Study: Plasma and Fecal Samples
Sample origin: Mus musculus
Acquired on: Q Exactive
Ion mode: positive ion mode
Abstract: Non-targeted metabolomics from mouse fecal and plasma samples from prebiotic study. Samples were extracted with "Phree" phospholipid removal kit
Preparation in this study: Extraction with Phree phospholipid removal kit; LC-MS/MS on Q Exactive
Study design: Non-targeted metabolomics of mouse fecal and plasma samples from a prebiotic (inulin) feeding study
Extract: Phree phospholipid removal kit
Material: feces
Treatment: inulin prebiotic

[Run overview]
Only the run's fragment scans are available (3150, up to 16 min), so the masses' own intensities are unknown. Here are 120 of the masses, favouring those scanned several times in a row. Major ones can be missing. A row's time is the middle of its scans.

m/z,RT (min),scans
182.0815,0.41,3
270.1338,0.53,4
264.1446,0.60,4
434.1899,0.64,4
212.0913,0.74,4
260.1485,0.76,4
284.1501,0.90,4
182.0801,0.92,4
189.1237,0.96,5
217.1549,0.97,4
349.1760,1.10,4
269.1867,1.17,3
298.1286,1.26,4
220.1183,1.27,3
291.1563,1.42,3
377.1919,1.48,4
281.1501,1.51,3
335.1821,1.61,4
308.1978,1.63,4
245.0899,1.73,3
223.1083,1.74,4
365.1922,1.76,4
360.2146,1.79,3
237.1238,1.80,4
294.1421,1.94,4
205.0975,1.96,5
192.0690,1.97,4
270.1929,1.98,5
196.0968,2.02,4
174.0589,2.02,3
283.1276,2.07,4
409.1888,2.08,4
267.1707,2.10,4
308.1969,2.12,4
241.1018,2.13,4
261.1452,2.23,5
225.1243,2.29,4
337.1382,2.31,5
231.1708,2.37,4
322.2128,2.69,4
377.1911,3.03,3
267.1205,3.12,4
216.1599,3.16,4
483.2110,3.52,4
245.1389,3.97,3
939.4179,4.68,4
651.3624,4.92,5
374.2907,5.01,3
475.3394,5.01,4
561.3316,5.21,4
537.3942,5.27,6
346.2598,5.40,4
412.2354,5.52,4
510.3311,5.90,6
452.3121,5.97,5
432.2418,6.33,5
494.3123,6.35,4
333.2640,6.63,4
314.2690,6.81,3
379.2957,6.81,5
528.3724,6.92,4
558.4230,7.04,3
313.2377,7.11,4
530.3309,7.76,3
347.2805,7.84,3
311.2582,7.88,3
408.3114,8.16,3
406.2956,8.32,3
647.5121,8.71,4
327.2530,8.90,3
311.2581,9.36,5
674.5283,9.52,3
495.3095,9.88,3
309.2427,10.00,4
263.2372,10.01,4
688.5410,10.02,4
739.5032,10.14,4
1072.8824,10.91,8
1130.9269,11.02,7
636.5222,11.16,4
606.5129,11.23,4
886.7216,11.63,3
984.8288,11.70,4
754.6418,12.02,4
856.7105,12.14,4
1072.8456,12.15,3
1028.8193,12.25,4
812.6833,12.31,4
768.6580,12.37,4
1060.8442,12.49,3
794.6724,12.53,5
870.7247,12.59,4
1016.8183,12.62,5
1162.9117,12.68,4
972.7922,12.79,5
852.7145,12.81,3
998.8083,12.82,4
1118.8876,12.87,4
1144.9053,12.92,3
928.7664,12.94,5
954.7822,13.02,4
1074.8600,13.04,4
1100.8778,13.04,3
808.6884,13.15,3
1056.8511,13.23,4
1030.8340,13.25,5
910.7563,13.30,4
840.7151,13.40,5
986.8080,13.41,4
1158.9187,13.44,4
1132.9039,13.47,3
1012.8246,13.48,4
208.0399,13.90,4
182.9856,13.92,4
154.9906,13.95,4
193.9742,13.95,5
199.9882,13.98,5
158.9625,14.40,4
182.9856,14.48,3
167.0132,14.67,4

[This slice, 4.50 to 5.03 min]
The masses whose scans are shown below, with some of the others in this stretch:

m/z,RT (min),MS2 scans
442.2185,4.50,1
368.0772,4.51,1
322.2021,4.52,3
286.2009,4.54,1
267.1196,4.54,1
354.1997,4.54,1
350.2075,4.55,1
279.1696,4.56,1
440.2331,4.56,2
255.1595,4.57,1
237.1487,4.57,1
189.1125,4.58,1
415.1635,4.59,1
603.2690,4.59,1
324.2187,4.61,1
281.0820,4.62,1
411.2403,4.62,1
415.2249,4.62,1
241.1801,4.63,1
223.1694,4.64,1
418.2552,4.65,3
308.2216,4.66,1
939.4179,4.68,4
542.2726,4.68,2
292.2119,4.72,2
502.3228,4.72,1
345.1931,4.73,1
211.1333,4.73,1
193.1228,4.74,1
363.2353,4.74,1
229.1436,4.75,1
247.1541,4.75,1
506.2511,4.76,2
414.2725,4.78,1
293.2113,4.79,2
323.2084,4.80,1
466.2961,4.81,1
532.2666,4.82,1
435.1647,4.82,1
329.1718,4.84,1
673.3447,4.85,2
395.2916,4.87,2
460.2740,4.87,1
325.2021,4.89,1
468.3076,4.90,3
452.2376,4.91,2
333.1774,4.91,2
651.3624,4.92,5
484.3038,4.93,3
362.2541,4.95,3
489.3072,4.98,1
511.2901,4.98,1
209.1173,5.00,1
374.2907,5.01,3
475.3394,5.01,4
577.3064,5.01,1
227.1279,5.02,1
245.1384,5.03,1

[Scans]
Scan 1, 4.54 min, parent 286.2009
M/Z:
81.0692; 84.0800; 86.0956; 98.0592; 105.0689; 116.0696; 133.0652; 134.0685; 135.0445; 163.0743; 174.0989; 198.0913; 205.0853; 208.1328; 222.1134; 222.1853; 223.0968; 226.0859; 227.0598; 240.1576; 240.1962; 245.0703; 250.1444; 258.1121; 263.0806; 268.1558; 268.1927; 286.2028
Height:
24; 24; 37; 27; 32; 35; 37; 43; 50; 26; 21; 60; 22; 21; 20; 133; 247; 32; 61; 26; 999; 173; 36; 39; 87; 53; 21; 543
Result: Tentative composition C15H28NO4+. Another ion of the same compound would help confirm this.
Assigned peaks: m/z 135.0445 C8H7O2+ | m/z 222.1853 C14H24NO+ | m/z 240.1962 C14H26NO2+ | m/z 286.2028 C15H28NO4+ precursor

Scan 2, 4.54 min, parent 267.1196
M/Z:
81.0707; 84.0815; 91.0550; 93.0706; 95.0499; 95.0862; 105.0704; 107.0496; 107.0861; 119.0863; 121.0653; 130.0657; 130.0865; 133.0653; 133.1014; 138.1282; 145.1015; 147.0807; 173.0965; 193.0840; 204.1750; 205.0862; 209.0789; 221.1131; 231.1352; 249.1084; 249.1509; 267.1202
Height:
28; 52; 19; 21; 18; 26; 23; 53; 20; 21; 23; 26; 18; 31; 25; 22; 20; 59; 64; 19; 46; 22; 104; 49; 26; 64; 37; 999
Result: Precursor loses H2O to 249.1084. Fragments with one fitting formula: 107.0861 C8H11+, 105.0704 C8H9+, 95.0862 C7H11+, 95.0499 C6H7O+, 93.0706 C7H9+, 91.0550 C7H7+, 81.0707 C6H9+. Commonly read as 91.0550 (benzyl or tropylium), though other structures fit. No confident formula. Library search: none.

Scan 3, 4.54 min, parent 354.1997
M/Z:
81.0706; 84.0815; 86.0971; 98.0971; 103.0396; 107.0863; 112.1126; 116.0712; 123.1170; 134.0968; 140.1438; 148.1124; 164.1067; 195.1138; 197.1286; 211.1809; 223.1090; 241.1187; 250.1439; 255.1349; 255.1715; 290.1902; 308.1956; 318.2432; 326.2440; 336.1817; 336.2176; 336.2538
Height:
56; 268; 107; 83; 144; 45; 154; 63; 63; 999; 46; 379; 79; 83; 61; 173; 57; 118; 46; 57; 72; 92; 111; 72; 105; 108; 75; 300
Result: Precursor loses CH2O2 to 308.1956. Fragments with one fitting formula: 148.1124 C10H14N+, 134.0968 C9H12N+, 123.1170 C9H15+, 116.0712 C5H10NO2+, 112.1126 C7H14N+, 103.0396 C4H7O3+, 98.0971 C6H12N+, 86.0971 C5H12N+, 84.0815 C5H10N+, 81.0706 C6H9+. Commonly read as 84.0815 (lysine or pipecolate immonium), though other structures fit. No confident formula. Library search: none.

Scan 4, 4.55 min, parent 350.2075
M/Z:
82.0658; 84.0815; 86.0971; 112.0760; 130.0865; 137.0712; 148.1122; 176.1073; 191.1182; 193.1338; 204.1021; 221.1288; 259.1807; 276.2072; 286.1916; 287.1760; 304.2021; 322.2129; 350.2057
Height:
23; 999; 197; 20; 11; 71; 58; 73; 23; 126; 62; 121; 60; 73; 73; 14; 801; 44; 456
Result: Tentative composition C18H28N3O4+.
Assigned peaks: m/z 84.0815 C5H10N+ | m/z 86.0971 C5H12N+ | m/z 137.0712 C7H9N2O+ | m/z 148.1122 C10H14N+ | m/z 176.1073 C11H14NO+ | m/z 193.1338 C11H17N2O+ | m/z 204.1021 C12H14NO2+ | m/z 221.1288 C12H17N2O2+ | m/z 259.1807 C16H23N2O+ | m/z 276.2072 C16H26N3O+ | m/z 286.1916 C17H24N3O+ | m/z 304.2021 C17H26N3O2+ | m/z 322.2129 C17H28N3O3+ | m/z 350.2057 C18H28N3O4+ precursor

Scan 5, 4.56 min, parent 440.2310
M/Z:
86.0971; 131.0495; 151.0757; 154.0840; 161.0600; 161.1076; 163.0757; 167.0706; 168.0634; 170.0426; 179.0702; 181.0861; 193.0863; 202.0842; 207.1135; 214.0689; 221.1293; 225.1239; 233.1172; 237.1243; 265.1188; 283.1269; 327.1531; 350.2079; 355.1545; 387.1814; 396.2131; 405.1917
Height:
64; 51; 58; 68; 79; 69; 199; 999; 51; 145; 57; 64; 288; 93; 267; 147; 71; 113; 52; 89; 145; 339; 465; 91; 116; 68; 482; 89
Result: Fragments with one fitting formula: 161.1076 C10H13N2+, 86.0971 C5H12N+. No confident formula. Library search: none.

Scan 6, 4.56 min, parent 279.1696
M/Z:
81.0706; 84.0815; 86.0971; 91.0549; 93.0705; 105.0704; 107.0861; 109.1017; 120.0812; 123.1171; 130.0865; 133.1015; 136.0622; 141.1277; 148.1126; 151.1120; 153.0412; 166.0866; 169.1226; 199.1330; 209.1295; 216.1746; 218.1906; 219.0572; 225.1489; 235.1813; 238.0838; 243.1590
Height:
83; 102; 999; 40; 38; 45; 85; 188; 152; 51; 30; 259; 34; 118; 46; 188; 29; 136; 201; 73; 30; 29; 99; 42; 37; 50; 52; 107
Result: C15H23N2O3+; most likely C15H22N2O3 as [M+H]+. No structure assigned. Likely class: Carboxylic acids and derivatives.
Assigned peaks: m/z 81.0706 C6H9+ | m/z 84.0815 C5H10N+ | m/z 86.0971 C5H12N+ | m/z 91.0549 C7H7+ | m/z 105.0704 C8H9+ | m/z 107.0861 C8H11+ | m/z 109.1017 C8H13+ | m/z 120.0812 C8H10N+ | m/z 123.1171 C9H15+ | m/z 133.1015 C10H13+ | m/z 141.1277 C9H17O+ | m/z 148.1126 C10H14N+ | m/z 151.1120 C10H15O+ | m/z 166.0866 C9H12NO2+ | m/z 169.1226 C10H17O2+ | m/z 199.1330 C11H19O3+ | m/z 235.1813 C14H23N2O+
Structure candidates for C15H22N2O3 [M+H]+, most likely first: H-Ile-Phe, CCC(C)C(N)C(=O)NC(Cc1ccccc1)C(=O)O 34% | H-Leu-Phe-OH, CC(C)CC(N)C(=O)NC(Cc1ccccc1)C(=O)O 7% | not listed 59%

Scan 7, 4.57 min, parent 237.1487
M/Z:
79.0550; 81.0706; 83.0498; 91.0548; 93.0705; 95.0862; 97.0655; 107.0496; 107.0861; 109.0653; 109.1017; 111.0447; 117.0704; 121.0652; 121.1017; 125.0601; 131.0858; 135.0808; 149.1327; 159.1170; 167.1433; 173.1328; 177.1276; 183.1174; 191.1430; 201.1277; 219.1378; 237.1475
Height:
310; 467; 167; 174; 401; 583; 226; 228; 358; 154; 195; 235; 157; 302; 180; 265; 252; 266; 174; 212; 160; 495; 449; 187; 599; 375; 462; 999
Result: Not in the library, but it fragments like 3a-hydroxy-3,5a,9-trimethyl-2H,3H,3aH,4H,5H,5aH,6H,7H,8H,9bH-naphtho[1,2-b]furan-2-one (CC1=C2C3OC(=O)C(C)C3(O)CCC2(C)CCC1) offset by -14.0157 = -CH2. So [M+H]+ of C14H20O3. The scaffold is a hypothesis.
Assigned peaks: m/z 79.0550 C6H7+ | m/z 81.0706 C6H9+ | m/z 91.0548 C7H7+ | m/z 93.0705 C7H9+ | m/z 95.0862 C7H11+ | m/z 107.0496 C7H7O+ | m/z 107.0861 C8H11+ | m/z 109.0653 C7H9O+ | m/z 109.1017 C8H13+ | m/z 117.0704 C9H9+ | m/z 121.0652 C8H9O+ | m/z 121.1017 C9H13+ | m/z 131.0858 C10H11+ | m/z 135.0808 C9H11O+ | m/z 149.1327 C11H17+ | m/z 159.1170 C12H15+ | m/z 173.1328 C13H17+ | m/z 177.1276 C12H17O+ | m/z 191.1430 C13H19O+ | m/z 201.1277 C14H17O+ | m/z 219.1378 C14H19O2+ | m/z 237.1475 C14H21O3+ precursor

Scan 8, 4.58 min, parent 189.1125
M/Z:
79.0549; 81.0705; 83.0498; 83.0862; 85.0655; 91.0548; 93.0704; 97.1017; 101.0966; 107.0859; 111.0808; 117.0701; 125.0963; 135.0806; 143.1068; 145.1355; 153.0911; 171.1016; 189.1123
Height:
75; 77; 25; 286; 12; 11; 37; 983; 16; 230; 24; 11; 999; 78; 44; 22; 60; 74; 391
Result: [M+H]+, C9H16O4, O=C(O)CCCCCCCC(=O)O, Azelaic acid [level 2] In shorthand, FA 9:1;O2.
Assigned peaks: m/z 79.0549 C6H7+ | m/z 81.0705 C6H9+ | m/z 83.0498 C5H7O+ | m/z 83.0862 C6H11+ | m/z 91.0548 C7H7+ | m/z 93.0704 C7H9+ | m/z 97.1017 C7H13+ | m/z 101.0966 C6H13O+ | m/z 107.0859 C8H11+ | m/z 111.0808 C7H11O+ | m/z 117.0701 C9H9+ | m/z 125.0963 C8H13O+ | m/z 135.0806 C9H11O+ | m/z 143.1068 C8H15O2+ | m/z 153.0911 C9H13O2+ | m/z 171.1016 C9H15O3+ | m/z 189.1123 C9H17O4+ precursor

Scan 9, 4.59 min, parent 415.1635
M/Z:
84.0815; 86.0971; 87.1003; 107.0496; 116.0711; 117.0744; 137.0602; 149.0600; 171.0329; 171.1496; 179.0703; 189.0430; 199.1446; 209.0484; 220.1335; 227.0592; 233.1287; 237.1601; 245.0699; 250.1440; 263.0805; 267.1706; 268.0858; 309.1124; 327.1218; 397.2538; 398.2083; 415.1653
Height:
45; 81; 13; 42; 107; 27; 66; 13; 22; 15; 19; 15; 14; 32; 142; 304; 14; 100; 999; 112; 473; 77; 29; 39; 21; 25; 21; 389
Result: Fragments with one fitting formula: 116.0711 C5H10NO2+, 86.0971 C5H12N+. No confident formula. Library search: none.

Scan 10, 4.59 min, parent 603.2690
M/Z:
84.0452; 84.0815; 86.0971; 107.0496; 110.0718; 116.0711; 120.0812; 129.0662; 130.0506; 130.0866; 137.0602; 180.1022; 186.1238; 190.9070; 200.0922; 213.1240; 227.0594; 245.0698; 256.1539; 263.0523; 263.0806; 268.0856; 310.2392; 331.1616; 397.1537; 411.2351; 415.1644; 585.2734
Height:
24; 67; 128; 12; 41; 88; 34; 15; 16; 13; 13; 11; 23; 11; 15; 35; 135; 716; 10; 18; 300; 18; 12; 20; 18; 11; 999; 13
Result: Fragments with one fitting formula: 116.0711 C5H10NO2+, 86.0971 C5H12N+, 84.0815 C5H10N+. No confident formula. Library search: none.

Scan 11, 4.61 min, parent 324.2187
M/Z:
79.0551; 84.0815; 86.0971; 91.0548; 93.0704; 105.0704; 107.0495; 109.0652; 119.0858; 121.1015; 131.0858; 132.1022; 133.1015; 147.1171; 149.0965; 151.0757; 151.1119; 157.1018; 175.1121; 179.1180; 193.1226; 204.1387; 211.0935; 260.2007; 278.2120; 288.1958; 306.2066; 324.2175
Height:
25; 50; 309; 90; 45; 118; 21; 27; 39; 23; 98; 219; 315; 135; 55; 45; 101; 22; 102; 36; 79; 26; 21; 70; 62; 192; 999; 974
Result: The ion is C18H30NO4+.
Assigned peaks: m/z 84.0815 C5H10N+ | m/z 86.0971 C5H12N+ | m/z 91.0548 C7H7+ | m/z 93.0704 C7H9+ | m/z 105.0704 C8H9+ | m/z 131.0858 C10H11+ | m/z 132.1022 C6H14NO2+ | m/z 133.1015 C10H13+ | m/z 147.1171 C11H15+ | m/z 149.0965 C10H13O+ | m/z 151.0757 C9H11O2+ | m/z 151.1119 C10H15O+ | m/z 175.1121 C12H15O+ | m/z 193.1226 C12H17O2+ | m/z 260.2007 C17H26NO+ | m/z 278.2120 C17H28NO2+ | m/z 288.1958 C18H26NO2+ | m/z 306.2066 C18H28NO3+ | m/z 324.2175 C18H30NO4+ precursor

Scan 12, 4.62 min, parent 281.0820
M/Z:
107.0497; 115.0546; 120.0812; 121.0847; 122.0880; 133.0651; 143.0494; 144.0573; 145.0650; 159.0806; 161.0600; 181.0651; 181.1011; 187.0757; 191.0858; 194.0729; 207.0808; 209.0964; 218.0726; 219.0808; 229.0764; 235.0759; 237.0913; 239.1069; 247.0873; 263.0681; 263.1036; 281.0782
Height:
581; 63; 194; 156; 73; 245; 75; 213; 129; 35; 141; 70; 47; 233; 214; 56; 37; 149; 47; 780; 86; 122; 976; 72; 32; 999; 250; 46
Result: Precursor loses CO2 to 237.0913, CH2O2 to 235.0759. Fragments with one fitting formula: 120.0812 C8H10N+, 115.0546 C9H7+, 107.0497 C7H7O+. Commonly read as 120.0812 (phenylalanine immonium), though other structures fit. No confident formula. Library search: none.

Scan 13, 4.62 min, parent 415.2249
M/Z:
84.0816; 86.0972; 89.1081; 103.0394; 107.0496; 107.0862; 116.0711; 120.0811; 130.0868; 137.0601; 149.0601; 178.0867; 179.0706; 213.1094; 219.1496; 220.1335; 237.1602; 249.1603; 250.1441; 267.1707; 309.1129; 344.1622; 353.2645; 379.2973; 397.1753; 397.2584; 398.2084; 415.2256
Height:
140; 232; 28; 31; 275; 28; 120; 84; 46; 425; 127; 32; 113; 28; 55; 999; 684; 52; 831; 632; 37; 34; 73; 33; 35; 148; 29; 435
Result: C23H31N2O5+; most likely C23H30N2O5 as [M+H]+. No structure assigned. Likely class: Phenols.
Assigned peaks: m/z 84.0816 C5H10N+ | m/z 86.0972 C5H12N+ | m/z 107.0496 C7H7O+ | m/z 116.0711 C5H10NO2+ | m/z 120.0811 C8H10N+ | m/z 130.0868 C6H12NO2+ | m/z 137.0601 C8H9O2+ | m/z 149.0601 C9H9O2+ | m/z 179.0706 C10H11O3+ | m/z 219.1496 C13H19N2O+ | m/z 220.1335 C13H18NO2+ | m/z 237.1602 C13H21N2O2+ | m/z 249.1603 C14H21N2O2+ | m/z 250.1441 C14H20NO3+ | m/z 267.1707 C14H23N2O3+ | m/z 415.2256 C23H31N2O5+ precursor
Structure candidates for C23H30N2O5 [M+H]+, most likely first: COc1cc(CCC(=O)NCCCCNC(=O)CCc2ccc(O)cc2)ccc1O (in silico) 20% | not listed 80%

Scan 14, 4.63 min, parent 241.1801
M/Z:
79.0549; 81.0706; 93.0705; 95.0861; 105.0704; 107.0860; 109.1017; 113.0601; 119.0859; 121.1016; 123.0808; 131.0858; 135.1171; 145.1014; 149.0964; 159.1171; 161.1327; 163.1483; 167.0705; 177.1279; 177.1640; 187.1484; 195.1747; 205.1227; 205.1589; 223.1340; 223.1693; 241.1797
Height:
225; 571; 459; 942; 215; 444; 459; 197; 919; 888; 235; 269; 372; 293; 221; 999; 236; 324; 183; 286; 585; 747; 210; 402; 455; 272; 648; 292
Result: C14H25O3+; most likely C14H24O3 as [M+H]+. No structure assigned.
Assigned peaks: m/z 79.0549 C6H7+ | m/z 81.0706 C6H9+ | m/z 93.0705 C7H9+ | m/z 95.0861 C7H11+ | m/z 105.0704 C8H9+ | m/z 107.0860 C8H11+ | m/z 109.1017 C8H13+ | m/z 113.0601 C6H9O2+ | m/z 119.0859 C9H11+ | m/z 121.1016 C9H13+ | m/z 123.0808 C8H11O+ | m/z 131.0858 C10H11+ | m/z 135.1171 C10H15+ | m/z 145.1014 C11H13+ | m/z 159.1171 C12H15+ | m/z 161.1327 C12H17+ | m/z 163.1483 C12H19+ | m/z 177.1279 C12H17O+ | m/z 177.1640 C13H21+ | m/z 187.1484 C14H19+ | m/z 195.1747 C13H23O+ | m/z 205.1589 C14H21O+ | m/z 223.1693 C14H23O2+ | m/z 241.1797 C14H25O3+ precursor

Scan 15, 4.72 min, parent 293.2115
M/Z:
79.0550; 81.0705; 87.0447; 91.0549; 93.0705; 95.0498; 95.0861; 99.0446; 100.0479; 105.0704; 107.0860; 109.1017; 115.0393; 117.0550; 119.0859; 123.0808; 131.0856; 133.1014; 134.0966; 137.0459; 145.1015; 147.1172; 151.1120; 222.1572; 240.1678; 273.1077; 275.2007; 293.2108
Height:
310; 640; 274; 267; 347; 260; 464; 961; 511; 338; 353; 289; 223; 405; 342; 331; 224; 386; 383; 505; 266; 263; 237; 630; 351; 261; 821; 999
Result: Level 4: C18H29O3+.
Assigned peaks: m/z 79.0550 C6H7+ | m/z 81.0705 C6H9+ | m/z 87.0447 C4H7O2+ | m/z 91.0549 C7H7+ | m/z 93.0705 C7H9+ | m/z 95.0498 C6H7O+ | m/z 95.0861 C7H11+ | m/z 99.0446 C5H7O2+ | m/z 105.0704 C8H9+ | m/z 107.0860 C8H11+ | m/z 109.1017 C8H13+ | m/z 115.0393 C5H7O3+ | m/z 117.0550 C5H9O3+ | m/z 119.0859 C9H11+ | m/z 123.0808 C8H11O+ | m/z 131.0856 C10H11+ | m/z 133.1014 C10H13+ | m/z 145.1015 C11H13+ | m/z 147.1172 C11H15+ | m/z 151.1120 C10H15O+ | m/z 275.2007 C18H27O2+ | m/z 293.2108 C18H29O3+ precursor

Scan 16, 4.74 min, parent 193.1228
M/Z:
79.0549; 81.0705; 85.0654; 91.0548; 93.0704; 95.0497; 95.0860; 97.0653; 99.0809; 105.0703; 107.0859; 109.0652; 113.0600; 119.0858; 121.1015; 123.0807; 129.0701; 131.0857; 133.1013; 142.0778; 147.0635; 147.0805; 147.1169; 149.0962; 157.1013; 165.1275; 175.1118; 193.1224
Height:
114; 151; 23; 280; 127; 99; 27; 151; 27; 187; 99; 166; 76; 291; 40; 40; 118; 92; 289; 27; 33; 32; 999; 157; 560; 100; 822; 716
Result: The ion is C12H17O2+. Possibly formed in the source.
Assigned peaks: m/z 79.0549 C6H7+ | m/z 81.0705 C6H9+ | m/z 91.0548 C7H7+ | m/z 93.0704 C7H9+ | m/z 95.0497 C6H7O+ | m/z 97.0653 C6H9O+ | m/z 105.0703 C8H9+ | m/z 107.0859 C8H11+ | m/z 109.0652 C7H9O+ | m/z 113.0600 C6H9O2+ | m/z 119.0858 C9H11+ | m/z 121.1015 C9H13+ | m/z 123.0807 C8H11O+ | m/z 129.0701 C10H9+ | m/z 131.0857 C10H11+ | m/z 133.1013 C10H13+ | m/z 147.1169 C11H15+ | m/z 149.0962 C10H13O+ | m/z 157.1013 C12H13+ | m/z 165.1275 C11H17O+ | m/z 175.1118 C12H15O+ | m/z 193.1224 C12H17O2+ precursor

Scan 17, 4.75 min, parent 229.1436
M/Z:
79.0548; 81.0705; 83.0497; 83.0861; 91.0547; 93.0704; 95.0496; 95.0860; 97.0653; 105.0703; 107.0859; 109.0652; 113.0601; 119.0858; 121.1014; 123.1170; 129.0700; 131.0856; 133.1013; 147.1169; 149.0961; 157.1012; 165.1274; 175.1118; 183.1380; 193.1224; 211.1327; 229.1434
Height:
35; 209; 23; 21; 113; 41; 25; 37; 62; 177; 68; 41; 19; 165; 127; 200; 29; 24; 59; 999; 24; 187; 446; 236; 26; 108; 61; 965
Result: Level 3: C12H20O4 | [M+H]+ | FA 12:2;O2 or isomer.
Assigned peaks: m/z 79.0548 C6H7+ | m/z 81.0705 C6H9+ | m/z 83.0497 C5H7O+ | m/z 83.0861 C6H11+ | m/z 91.0547 C7H7+ | m/z 93.0704 C7H9+ | m/z 95.0496 C6H7O+ | m/z 95.0860 C7H11+ | m/z 97.0653 C6H9O+ | m/z 105.0703 C8H9+ | m/z 107.0859 C8H11+ | m/z 109.0652 C7H9O+ | m/z 113.0601 C6H9O2+ | m/z 119.0858 C9H11+ | m/z 121.1014 C9H13+ | m/z 123.1170 C9H15+ | m/z 129.0700 C10H9+ | m/z 133.1013 C10H13+ | m/z 147.1169 C11H15+ | m/z 157.1012 C12H13+ | m/z 165.1274 C11H17O+ | m/z 175.1118 C12H15O+ | m/z 183.1380 C11H19O2+ | m/z 193.1224 C12H17O2+ | m/z 229.1434 C12H21O4+ precursor

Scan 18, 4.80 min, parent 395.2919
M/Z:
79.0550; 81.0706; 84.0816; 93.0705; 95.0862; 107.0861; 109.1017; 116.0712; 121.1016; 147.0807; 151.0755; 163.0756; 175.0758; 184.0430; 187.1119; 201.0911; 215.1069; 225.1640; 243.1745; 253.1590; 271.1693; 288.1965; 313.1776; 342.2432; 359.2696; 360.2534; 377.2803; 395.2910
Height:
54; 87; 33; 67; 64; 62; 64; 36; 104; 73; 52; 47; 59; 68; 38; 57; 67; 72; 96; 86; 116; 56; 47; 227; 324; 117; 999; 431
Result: C22H39N2O4+; most likely C22H38N2O4 as [M+H]+. No structure assigned.
Assigned peaks: m/z 79.0550 C6H7+ | m/z 81.0706 C6H9+ | m/z 93.0705 C7H9+ | m/z 95.0862 C7H11+ | m/z 107.0861 C8H11+ | m/z 109.1017 C8H13+ | m/z 121.1016 C9H13+ | m/z 147.0807 C10H11O+ | m/z 151.0755 C9H11O2+ | m/z 163.0756 C10H11O2+ | m/z 175.0758 C11H11O2+ | m/z 201.0911 C13H13O2+ | m/z 215.1069 C14H15O2+ | m/z 342.2432 C22H32NO2+ | m/z 359.2696 C22H35N2O2+ | m/z 360.2534 C22H34NO3+ | m/z 377.2803 C22H37N2O3+ | m/z 395.2910 C22H39N2O4+ precursor

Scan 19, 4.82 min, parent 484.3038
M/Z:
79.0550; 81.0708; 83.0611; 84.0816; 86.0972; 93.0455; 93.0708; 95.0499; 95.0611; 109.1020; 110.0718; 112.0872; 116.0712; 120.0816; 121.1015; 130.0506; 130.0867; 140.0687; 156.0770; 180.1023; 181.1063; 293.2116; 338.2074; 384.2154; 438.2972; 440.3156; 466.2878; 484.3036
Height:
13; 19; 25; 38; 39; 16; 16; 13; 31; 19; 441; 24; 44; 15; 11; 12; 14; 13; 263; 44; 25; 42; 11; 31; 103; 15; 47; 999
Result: C24H42N3O7+ fits the precursor's mass; [M+H]+ of C24H41N3O7. Structure not assigned.
Assigned peaks: m/z 81.0708 C6H9+ | m/z 83.0611 C4H7N2+ | m/z 84.0816 C5H10N+ | m/z 86.0972 C5H12N+ | m/z 95.0611 C5H7N2+ | m/z 109.1020 C8H13+ | m/z 110.0718 C5H8N3+ | m/z 112.0872 C5H10N3+ | m/z 116.0712 C5H10NO2+ | m/z 156.0770 C6H10N3O2+ | m/z 180.1023 C10H14NO2+ | m/z 293.2116 C18H29O3+ | m/z 438.2972 C23H40N3O5+ | m/z 484.3036 C24H42N3O7+ precursor

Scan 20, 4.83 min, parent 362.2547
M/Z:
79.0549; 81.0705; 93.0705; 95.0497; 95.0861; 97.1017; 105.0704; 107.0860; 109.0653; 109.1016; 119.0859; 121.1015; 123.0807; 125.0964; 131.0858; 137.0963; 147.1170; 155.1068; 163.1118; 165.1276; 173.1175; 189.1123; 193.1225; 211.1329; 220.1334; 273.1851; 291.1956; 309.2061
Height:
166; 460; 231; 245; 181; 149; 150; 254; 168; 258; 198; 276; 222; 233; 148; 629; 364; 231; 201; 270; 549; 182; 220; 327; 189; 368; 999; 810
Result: The ion is C18H36NO6+.
Assigned peaks: m/z 79.0549 C6H7+ | m/z 81.0705 C6H9+ | m/z 93.0705 C7H9+ | m/z 95.0497 C6H7O+ | m/z 95.0861 C7H11+ | m/z 97.1017 C7H13+ | m/z 105.0704 C8H9+ | m/z 107.0860 C8H11+ | m/z 109.0653 C7H9O+ | m/z 109.1016 C8H13+ | m/z 119.0859 C9H11+ | m/z 121.1015 C9H13+ | m/z 123.0807 C8H11O+ | m/z 125.0964 C8H13O+ | m/z 131.0858 C10H11+ | m/z 137.0963 C9H13O+ | m/z 147.1170 C11H15+ | m/z 155.1068 C9H15O2+ | m/z 163.1118 C11H15O+ | m/z 165.1276 C11H17O+ | m/z 173.1175 C9H17O3+ | m/z 189.1123 C9H17O4+ | m/z 193.1225 C12H17O2+ | m/z 273.1851 C18H25O2+ | m/z 291.1956 C18H27O3+ | m/z 309.2061 C18H29O4+

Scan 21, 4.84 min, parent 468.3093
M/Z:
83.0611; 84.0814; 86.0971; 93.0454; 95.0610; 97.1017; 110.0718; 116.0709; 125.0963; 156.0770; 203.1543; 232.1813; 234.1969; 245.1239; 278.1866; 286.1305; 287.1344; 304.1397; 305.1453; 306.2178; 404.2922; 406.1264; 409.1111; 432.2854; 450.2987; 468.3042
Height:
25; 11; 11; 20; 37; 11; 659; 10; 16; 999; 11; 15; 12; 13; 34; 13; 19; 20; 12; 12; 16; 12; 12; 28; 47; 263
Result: C24H42N3O6+; most likely C24H41N3O6 as [M+H]+. No structure assigned.
Assigned peaks: m/z 110.0718 C5H8N3+ | m/z 156.0770 C6H10N3O2+ | m/z 450.2987 C24H40N3O5+ | m/z 468.3042 C24H42N3O6+ precursor

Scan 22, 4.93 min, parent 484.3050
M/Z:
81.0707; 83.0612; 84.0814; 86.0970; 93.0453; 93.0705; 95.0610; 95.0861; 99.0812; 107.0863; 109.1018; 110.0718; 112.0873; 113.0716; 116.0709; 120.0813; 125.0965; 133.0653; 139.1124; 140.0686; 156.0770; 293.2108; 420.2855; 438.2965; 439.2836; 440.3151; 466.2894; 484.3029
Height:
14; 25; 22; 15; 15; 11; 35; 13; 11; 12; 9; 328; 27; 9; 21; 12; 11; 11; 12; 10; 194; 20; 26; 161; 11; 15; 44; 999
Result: Level 3: related to the [M+H]+ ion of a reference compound, CCCCCCCCCCCC(=O)NC(Cc1c[nH]cn1)C(=O)O, with +C6H10O4 (+146.0579 Da). Formula C24H41N3O7, [M+H]+. The link is tentative.
Assigned peaks: m/z 81.0707 C6H9+ | m/z 83.0612 C4H7N2+ | m/z 93.0453 C5H5N2+ | m/z 95.0610 C5H7N2+ | m/z 95.0861 C7H11+ | m/z 109.1018 C8H13+ | m/z 110.0718 C5H8N3+ | m/z 112.0873 C5H10N3+ | m/z 156.0770 C6H10N3O2+ | m/z 438.2965 C23H40N3O5+ | m/z 484.3029 C24H42N3O7+ precursor

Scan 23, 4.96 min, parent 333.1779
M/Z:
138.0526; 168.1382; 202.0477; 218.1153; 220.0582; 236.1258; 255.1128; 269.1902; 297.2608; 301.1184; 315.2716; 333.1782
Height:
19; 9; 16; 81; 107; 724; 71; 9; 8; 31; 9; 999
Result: C16H26N2NaO4+; most likely C16H26N2O4 as [M+Na]+. No structure assigned. Likely class: Carboxylic acids and derivatives.
Assigned peaks: m/z 218.1153 C11H17NNaO2+ | m/z 220.0582 C9H11NNaO4+ | m/z 236.1258 C11H19NNaO3+ | m/z 333.1782 C16H26N2NaO4+ precursor
Structure candidates for C16H26N2O4 [M+Na]+, most likely first: O=C(CCC(=O)N1CCCC1C(=O)O)NC1CCCCCC1 17% | not listed 83%

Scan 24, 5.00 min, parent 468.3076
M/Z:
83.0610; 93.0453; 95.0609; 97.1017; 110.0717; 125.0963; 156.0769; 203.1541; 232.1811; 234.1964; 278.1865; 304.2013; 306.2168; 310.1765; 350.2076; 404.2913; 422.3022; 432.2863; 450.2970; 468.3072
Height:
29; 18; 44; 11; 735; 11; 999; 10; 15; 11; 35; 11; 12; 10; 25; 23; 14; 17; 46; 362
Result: C24H42N3O6+; most likely C24H41N3O6 as [M+H]+. No structure assigned.
Assigned peaks: m/z 95.0609 C5H7N2+ | m/z 110.0717 C5H8N3+ | m/z 156.0769 C6H10N3O2+ | m/z 450.2970 C24H40N3O5+ | m/z 468.3072 C24H42N3O6+ precursor

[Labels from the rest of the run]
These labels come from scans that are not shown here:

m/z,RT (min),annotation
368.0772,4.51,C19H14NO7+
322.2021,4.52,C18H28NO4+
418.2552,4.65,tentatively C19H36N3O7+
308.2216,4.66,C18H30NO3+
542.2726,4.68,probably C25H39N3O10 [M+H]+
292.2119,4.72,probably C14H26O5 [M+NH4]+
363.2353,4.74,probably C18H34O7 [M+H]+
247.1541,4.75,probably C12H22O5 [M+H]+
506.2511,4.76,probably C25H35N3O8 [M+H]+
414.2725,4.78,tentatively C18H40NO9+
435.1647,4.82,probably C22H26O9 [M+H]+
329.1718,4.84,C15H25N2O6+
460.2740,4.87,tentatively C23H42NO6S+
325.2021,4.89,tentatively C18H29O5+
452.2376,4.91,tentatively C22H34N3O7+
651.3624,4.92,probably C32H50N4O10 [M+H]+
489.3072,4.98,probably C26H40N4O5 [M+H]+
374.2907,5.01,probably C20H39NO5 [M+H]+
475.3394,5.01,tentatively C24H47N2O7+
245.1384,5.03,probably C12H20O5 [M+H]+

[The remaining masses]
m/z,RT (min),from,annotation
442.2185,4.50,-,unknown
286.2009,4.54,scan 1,tentatively C15H28NO4+
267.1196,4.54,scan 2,unknown
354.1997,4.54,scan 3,unknown
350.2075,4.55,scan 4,tentatively C18H28N3O4+
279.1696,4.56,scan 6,probably C15H22N2O3 [M+H]+
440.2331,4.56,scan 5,unknown
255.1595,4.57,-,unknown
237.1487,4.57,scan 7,probably C14H20O3 [M+H]+
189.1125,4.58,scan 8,"putatively Azelaic acid, C9H16O4 [M+H]+"
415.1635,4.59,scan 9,unknown
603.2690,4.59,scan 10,unknown
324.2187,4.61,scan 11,C18H30NO4+
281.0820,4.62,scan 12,unknown
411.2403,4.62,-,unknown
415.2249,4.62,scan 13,probably C23H30N2O5 [M+H]+
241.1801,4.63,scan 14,probably C14H24O3 [M+H]+
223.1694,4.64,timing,probably [M+H-H2O]+ of the molecule that gives 241.1801 (C14H24O3)
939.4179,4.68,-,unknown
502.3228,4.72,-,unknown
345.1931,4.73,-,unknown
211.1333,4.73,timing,probably [M+H-H2O]+ of the molecule that gives 229.1436 (tentatively FA 12:2;O2 or an isomer)
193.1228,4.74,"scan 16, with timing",probably [M+H-2H2O]+ of the molecule that gives 229.1436 (tentatively FA 12:2;O2 or an isomer)
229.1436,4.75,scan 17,"tentatively FA 12:2;O2 or an isomer, C12H20O4 [M+H]+"
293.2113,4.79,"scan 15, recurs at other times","C18H29O3+ (perhaps background, or a peak's tail)"
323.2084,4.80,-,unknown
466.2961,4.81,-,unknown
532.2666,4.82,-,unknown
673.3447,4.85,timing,probably [M+Na]+ of the molecule that gives 651.3624 (C32H50N4O10)
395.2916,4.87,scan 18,probably C22H38N2O4 [M+H]+
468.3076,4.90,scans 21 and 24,probably C24H41N3O6 [M+H]+
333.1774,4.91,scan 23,probably C16H26N2O4 [M+Na]+
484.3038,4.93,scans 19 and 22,probably C24H41N3O7 [M+H]+
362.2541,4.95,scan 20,C18H36NO6+
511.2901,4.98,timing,probably [M+Na]+ of the molecule that gives 489.3072 (C26H40N4O5)
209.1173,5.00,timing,probably [M+H-2H2O]+ of the molecule that gives 245.1384 (C12H20O5)
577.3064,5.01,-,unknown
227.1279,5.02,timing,probably [M+H-H2O]+ of the molecule that gives 245.1384 (C12H20O5)

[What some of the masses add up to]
- At 4.63 min, 2 masses probably come from one molecule, C14H24O3: 241.1801 [M+H]+ and 223.1694 [M+H-H2O]+.
- At 4.75 min, 3 masses probably come from one molecule, tentatively FA 12:2;O2 or an isomer (C12H20O4): 229.1436 [M+H]+, 211.1333 [M+H-H2O]+ and 193.1228 [M+H-2H2O]+.
- At 4.92 min, 2 masses probably come from one molecule, C32H50N4O10: 651.3624 [M+H]+ and 673.3447 [M+Na]+.
- At 4.98 min, 2 masses probably come from one molecule, C26H40N4O5: 489.3072 [M+H]+ and 511.2901 [M+Na]+.
- At 5.03 min, 3 masses probably come from one molecule, C12H20O5: 245.1384 [M+H]+, 227.1279 [M+H-H2O]+ and 209.1173 [M+H-2H2O]+.